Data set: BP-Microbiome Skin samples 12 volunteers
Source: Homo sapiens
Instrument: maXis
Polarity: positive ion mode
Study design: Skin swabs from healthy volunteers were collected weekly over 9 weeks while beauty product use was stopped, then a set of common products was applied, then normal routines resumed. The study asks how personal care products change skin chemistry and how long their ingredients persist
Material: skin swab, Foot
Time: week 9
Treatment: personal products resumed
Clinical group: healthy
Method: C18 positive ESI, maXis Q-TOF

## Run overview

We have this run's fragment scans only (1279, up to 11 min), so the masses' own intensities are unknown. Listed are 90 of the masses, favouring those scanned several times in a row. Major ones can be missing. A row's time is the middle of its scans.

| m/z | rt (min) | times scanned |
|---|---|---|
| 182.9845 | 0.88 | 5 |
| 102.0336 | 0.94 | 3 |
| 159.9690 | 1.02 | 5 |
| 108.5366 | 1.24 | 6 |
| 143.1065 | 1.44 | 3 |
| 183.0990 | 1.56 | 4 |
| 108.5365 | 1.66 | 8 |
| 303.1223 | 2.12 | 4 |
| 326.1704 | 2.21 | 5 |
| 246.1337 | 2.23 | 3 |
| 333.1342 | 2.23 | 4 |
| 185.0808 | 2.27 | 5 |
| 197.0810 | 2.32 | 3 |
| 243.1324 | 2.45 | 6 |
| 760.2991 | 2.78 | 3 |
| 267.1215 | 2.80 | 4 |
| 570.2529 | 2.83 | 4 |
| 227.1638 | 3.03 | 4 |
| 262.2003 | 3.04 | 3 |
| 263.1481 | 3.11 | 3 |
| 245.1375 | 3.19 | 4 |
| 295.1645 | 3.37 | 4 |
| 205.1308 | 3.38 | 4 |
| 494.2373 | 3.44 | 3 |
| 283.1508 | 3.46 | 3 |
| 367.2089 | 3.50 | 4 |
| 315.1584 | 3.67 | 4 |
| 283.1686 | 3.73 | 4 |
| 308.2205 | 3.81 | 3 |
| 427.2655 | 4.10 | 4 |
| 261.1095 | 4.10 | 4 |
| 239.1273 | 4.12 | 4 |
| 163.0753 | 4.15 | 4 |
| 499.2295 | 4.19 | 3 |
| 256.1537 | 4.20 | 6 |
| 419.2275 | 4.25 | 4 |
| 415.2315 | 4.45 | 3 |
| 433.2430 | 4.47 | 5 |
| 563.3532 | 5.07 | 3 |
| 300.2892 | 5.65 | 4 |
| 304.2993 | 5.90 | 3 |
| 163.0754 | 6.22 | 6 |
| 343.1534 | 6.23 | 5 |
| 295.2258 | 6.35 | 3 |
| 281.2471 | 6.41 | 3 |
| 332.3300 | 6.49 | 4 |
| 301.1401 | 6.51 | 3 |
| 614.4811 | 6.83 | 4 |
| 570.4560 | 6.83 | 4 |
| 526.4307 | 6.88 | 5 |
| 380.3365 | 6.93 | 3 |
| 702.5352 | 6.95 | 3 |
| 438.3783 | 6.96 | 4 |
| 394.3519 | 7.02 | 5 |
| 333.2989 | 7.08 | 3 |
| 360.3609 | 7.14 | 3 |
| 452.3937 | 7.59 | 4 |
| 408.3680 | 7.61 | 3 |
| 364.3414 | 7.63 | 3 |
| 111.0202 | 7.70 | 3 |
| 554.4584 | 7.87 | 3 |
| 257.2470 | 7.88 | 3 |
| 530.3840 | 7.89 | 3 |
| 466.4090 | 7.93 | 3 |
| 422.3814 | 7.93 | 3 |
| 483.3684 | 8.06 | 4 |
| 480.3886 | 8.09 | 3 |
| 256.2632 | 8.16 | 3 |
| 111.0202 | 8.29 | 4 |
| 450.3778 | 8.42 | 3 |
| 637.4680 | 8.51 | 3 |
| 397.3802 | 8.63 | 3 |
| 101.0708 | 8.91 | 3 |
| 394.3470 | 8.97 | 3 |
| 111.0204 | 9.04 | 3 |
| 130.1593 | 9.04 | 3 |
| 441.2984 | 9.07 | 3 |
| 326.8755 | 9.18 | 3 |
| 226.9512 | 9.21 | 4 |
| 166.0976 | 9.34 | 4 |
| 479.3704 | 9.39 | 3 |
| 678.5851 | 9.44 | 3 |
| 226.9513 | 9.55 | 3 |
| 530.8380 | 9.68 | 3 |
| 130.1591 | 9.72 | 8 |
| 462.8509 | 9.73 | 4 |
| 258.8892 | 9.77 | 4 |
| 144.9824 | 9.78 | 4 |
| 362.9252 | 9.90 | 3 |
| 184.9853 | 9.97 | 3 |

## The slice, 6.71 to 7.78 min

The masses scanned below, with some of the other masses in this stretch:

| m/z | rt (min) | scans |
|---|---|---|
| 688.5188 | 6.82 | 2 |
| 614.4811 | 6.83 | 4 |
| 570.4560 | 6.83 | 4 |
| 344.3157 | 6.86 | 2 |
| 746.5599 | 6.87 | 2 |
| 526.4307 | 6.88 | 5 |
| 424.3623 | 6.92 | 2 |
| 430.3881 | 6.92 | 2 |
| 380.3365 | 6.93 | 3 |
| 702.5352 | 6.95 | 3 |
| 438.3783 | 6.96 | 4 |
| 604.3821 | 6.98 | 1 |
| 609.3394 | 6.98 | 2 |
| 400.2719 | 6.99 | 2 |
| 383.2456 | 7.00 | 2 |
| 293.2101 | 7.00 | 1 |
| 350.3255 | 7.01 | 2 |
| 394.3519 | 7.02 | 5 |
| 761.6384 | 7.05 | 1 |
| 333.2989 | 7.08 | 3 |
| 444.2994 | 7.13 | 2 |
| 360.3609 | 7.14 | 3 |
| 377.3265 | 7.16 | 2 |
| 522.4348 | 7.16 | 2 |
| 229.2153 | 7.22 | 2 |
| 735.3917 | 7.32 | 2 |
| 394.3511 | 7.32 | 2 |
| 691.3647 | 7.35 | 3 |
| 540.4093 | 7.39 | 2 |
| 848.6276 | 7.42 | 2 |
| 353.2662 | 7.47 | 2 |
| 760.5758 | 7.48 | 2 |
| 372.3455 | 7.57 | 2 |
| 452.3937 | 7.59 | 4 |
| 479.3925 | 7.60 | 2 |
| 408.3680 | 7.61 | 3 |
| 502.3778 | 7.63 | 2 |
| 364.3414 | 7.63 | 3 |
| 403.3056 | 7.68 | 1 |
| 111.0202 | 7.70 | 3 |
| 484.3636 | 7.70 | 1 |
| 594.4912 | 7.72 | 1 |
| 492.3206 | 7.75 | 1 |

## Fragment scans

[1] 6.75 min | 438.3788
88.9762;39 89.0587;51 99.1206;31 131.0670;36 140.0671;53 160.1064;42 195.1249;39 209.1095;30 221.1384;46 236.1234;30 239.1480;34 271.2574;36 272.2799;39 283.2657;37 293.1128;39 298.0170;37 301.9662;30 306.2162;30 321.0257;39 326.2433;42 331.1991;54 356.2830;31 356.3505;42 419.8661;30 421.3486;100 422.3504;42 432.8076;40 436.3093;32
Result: Composition C23H52NO6+; not identified further. This scan alone may not settle the call. Much of the strong signal is not assigned to this ion.

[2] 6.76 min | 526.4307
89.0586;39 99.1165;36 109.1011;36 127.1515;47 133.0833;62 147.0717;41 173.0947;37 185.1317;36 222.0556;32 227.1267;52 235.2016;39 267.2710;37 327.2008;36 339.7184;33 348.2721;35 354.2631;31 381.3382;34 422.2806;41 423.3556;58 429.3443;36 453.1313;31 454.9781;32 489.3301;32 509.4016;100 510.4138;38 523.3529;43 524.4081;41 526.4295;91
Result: Best ion formula, uncertain: C27H60NO8+. This scan alone may not settle the call.

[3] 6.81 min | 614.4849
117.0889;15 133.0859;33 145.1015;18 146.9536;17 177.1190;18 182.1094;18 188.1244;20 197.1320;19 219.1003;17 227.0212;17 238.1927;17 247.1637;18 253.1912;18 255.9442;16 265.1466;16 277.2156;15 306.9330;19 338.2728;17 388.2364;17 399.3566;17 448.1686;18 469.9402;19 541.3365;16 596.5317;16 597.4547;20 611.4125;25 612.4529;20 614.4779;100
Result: Composition C31H68NO10+; not identified further. This scan alone may not settle the call.

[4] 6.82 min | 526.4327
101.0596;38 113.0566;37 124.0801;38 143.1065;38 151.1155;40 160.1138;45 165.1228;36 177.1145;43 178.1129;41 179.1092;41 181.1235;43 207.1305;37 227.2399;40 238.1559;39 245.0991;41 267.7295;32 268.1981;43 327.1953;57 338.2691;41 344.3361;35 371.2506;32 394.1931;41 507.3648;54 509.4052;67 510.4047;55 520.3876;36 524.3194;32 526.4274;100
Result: Best ion formula, uncertain: C27H60NO8+. This scan alone may not settle the call. Much of the strong signal is not assigned to this ion.

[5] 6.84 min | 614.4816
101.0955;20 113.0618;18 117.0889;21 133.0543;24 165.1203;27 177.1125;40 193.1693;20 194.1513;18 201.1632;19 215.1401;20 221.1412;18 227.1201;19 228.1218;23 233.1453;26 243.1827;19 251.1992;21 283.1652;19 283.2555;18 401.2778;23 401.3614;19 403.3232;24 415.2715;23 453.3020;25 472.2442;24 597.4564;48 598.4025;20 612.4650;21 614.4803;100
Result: Composition C31H68NO10+; not identified further. This scan alone may not settle the call.

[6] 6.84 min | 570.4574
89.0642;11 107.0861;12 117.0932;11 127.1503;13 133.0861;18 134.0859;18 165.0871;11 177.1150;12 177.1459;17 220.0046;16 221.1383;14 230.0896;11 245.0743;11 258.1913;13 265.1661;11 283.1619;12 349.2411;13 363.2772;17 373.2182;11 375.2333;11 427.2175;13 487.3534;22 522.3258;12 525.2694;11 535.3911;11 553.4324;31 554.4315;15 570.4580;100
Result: Best ion formula, uncertain: C29H64NO9+. This spectrum alone may not be enough to confirm it.

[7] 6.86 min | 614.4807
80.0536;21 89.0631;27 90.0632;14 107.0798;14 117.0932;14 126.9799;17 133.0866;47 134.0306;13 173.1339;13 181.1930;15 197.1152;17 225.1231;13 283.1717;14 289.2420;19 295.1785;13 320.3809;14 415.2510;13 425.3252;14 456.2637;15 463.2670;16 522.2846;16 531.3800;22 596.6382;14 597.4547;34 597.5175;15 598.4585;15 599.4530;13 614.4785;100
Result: Composition C31H68NO10+; not identified further. This scan alone may not settle the call. Much of the strong signal is not assigned to this ion.

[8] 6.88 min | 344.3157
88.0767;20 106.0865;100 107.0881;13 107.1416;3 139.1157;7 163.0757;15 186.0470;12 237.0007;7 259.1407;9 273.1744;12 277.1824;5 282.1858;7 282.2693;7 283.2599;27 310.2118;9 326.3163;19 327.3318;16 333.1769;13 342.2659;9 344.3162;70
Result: C20H42NO3+; most likely C20H41NO3 as [M+H]+. No structure assigned.

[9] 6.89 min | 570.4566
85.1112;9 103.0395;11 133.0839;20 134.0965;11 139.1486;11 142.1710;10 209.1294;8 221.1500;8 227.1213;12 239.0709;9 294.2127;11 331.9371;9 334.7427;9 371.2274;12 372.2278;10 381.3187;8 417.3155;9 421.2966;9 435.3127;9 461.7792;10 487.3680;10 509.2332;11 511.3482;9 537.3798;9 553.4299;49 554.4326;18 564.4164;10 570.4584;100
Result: Neutral losses: NH3 to 553.4299. Low-mass fragments fit 139.1486 C10H19+, 134.0965 C9H12N+.

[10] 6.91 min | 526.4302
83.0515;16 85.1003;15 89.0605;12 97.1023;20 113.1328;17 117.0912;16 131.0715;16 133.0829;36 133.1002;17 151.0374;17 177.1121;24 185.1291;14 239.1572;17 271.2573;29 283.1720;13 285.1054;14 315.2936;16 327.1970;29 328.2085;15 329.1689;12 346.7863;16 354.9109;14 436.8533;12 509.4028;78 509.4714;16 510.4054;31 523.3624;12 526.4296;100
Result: Best ion formula, uncertain: C27H60NO8+. This scan alone may not settle the call.

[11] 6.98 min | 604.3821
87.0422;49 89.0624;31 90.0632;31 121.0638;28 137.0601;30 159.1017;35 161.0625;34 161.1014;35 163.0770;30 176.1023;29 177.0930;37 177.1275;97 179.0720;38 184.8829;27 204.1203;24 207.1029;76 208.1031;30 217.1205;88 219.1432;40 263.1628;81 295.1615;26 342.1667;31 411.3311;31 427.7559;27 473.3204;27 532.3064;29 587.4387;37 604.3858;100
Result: Best ion formula, uncertain: C34H54NO8+. Confidence 0.57.
Annotated peaks:
  m/z 604.3858 C34H54NO8+ precursor
  m/z 263.1628 C16H23O3+
  m/z 217.1205 C14H17O2+
  m/z 207.1029 C12H15O3+
  m/z 177.1275 C12H17O+
  m/z 159.1017 C8H15O3+
  m/z 137.0601 C8H9O2+
  m/z 121.0638 C8H9O+

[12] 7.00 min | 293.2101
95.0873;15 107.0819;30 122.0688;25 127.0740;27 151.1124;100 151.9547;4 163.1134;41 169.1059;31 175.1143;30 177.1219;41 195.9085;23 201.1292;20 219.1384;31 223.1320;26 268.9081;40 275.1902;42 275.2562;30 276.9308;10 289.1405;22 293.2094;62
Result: Best ion formula, uncertain: C18H29O3+. This scan alone may not settle the call. Much of the strong signal is not assigned to this ion.

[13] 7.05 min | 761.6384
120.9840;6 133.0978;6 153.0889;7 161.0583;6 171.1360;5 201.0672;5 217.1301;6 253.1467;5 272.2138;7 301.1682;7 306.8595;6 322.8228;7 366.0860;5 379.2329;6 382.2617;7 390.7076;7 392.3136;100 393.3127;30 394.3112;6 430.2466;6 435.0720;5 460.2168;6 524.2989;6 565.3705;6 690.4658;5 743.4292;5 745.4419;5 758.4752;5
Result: Tentatively the lipid FA 18:1 amide of diethanolamine (C22H43NO3, [2M+Na]+). This ion alone may not settle the call. Confidence 0.56.
Annotated peaks:
  m/z 217.1301 C11H18N2NaO+
  m/z 153.0889 C7H14NaO2+

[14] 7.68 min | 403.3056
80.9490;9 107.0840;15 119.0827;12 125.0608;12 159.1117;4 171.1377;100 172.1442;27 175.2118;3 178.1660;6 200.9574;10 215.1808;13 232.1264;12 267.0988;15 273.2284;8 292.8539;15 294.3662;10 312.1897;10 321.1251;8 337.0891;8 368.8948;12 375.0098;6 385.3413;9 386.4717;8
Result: Tentatively Triethylene glycol bis(2-ethylhexanoate), CCCCC(CC)C(=O)OCCOCCOCCOC(=O)C(CC)CCCC (C22H42O6, [M+H]+). Confidence 0.57.
Annotated peaks:
  m/z 215.1808 C16H23+
  m/z 171.1377 C10H19O2+
  m/z 125.0608 C7H9O2+
  m/z 107.0840 C8H11+
Ranked candidates for C22H42O6 [M+H]+:
  Triethylene glycol bis(2-ethylhexanoate), CCCCC(CC)C(=O)OCCOCCOCCOC(=O)C(CC)CCCC (0.57)
  2-[2-(2-octanoyloxyethoxy)ethoxy]ethyl octanoate, CCCCCCCC(=O)OCCOCCOCCOC(=O)CCCCCCC (0.06)
  2-[2-[2-(2-ethylhexanoyloxy)ethoxy]ethoxy]ethyl octanoate, CCCCCCCC(=O)OCCOCCOCCOC(=O)C(CC)CCCC (0.04)
  CC(C)CCCCC(=O)OCCOCCOCCOC(=O)CCCCC(C)C (0.03)
  something else (0.30)

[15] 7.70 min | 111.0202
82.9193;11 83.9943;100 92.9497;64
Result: Best ion formula, uncertain: C2H8O3P+. This scan alone may not settle the call. Much of the strong signal is not assigned to this ion.

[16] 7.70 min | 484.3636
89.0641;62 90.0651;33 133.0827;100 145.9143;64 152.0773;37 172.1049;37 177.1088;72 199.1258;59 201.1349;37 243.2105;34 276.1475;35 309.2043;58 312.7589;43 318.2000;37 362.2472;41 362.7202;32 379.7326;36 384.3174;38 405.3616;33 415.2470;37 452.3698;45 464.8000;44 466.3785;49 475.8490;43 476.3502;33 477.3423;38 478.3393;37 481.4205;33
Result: Best ion formula, uncertain: C27H50NO6+. Much of the strong signal is not assigned to this ion.

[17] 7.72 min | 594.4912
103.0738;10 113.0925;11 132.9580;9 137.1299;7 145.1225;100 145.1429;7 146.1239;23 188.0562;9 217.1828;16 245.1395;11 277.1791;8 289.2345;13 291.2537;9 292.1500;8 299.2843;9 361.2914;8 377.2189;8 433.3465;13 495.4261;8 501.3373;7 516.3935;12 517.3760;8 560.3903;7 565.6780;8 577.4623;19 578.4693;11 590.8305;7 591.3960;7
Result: C32H68NO8+; most likely C32H64O8 as [M+NH4]+. No structure assigned. This scan alone may not settle the call. Confidence 0.77.
Annotated peaks:
  m/z 577.4623 C32H65O8+ (loss of NH3)
  m/z 361.2914 C20H41O5+
  m/z 291.2537 C16H35O4+
  m/z 289.2345 C16H33O4+
  m/z 277.1791 C17H25O3+
  m/z 245.1395 C12H21O5+
  m/z 188.0562 C7H10NO5+
  m/z 145.1225 C8H17O2+
  m/z 103.0738 C5H11O2+
Ranked candidates for C32H64O8 [M+NH4]+:
  1,6,11,16,21,26,31,36-octaoxacyclotetracontane, C1CCOCCCCOCCCCOCCCCOCCCCOCCCCOCCCCOCCCCOC1 (0.31)
  something else (0.69)

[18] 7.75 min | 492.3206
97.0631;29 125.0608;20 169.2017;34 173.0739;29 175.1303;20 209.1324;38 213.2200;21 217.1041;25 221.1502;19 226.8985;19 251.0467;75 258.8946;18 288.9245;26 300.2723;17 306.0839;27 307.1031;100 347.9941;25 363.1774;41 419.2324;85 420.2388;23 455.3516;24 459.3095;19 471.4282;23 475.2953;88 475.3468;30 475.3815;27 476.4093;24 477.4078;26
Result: Neutral losses: NH3 to 475.2953. Low-mass fragments fit 125.0608 C7H9O2+.

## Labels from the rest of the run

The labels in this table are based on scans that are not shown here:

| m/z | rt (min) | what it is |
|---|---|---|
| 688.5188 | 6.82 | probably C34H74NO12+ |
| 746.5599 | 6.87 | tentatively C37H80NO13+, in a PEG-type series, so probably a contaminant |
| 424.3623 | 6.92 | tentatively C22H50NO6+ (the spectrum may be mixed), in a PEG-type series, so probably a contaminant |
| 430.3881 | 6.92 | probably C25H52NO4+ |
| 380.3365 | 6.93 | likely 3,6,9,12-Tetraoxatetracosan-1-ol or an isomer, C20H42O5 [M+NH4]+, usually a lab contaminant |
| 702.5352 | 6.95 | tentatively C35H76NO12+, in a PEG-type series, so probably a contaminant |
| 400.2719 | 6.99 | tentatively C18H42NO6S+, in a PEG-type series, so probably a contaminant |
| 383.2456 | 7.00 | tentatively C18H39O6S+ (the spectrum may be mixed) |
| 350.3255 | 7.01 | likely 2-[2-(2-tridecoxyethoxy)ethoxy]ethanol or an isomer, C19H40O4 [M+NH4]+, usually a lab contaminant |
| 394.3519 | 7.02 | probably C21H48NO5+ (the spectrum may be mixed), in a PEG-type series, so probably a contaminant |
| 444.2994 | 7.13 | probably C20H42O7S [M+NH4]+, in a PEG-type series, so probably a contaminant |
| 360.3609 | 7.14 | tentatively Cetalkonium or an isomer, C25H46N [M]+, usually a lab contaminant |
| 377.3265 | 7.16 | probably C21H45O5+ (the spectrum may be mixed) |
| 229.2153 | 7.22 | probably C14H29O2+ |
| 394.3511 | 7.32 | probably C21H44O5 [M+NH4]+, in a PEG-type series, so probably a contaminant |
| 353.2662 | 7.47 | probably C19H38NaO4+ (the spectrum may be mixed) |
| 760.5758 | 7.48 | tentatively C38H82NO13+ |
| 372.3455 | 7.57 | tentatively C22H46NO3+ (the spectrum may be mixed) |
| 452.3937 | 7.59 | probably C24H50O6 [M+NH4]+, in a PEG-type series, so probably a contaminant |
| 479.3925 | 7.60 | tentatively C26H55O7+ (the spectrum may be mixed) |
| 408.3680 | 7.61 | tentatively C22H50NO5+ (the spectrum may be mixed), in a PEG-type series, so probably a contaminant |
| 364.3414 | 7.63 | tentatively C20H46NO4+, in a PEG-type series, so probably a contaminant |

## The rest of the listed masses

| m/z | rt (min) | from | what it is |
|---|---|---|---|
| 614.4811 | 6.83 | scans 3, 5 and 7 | probably C31H68NO10+, in a PEG-type series, so probably a contaminant |
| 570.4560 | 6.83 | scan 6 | tentatively C29H64NO9+, in a PEG-type series, so probably a contaminant |
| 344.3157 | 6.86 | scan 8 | probably C20H41NO3 [M+H]+ |
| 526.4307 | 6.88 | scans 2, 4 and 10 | tentatively C27H60NO8+, in a PEG-type series, so probably a contaminant |
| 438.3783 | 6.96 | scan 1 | probably C23H52NO6+ (the spectrum may be mixed), in a PEG-type series, so probably a contaminant |
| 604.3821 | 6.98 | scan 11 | tentatively C34H54NO8+ |
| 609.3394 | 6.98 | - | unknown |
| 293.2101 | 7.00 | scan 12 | tentatively C18H29O3+ (the spectrum may be mixed) |
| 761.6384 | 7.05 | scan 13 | tentatively FA 18:1 amide of diethanolamine, C22H43NO3 [2M+Na]+, usually a lab contaminant |
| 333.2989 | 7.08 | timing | probably [M+H]+ of the molecule that gives 350.3255 (likely 2-[2-(2-tridecoxyethoxy)ethoxy]ethanol or an isomer), usually a lab contaminant |
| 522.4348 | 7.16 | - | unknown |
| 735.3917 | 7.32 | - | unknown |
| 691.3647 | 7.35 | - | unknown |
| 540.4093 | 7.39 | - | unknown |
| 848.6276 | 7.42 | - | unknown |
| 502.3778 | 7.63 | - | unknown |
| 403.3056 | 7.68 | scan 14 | tentatively Triethylene glycol bis(2-ethylhexanoate), C22H42O6 [M+H]+, usually a lab contaminant |
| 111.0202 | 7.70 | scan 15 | tentatively C2H8O3P+ (the spectrum may be mixed) |
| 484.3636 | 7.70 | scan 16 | tentatively C27H50NO6+ (the spectrum may be mixed) |
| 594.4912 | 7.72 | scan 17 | probably C32H64O8 [M+NH4]+ |
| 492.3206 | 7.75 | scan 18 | unknown |

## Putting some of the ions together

- At 7.01 min, 2 masses probably come from one molecule, likely 2-[2-(2-tridecoxyethoxy)ethoxy]ethanol or an isomer (C19H40O4), usually a lab contaminant: 350.3255 [M+NH4]+ and 333.2989 [M+H]+.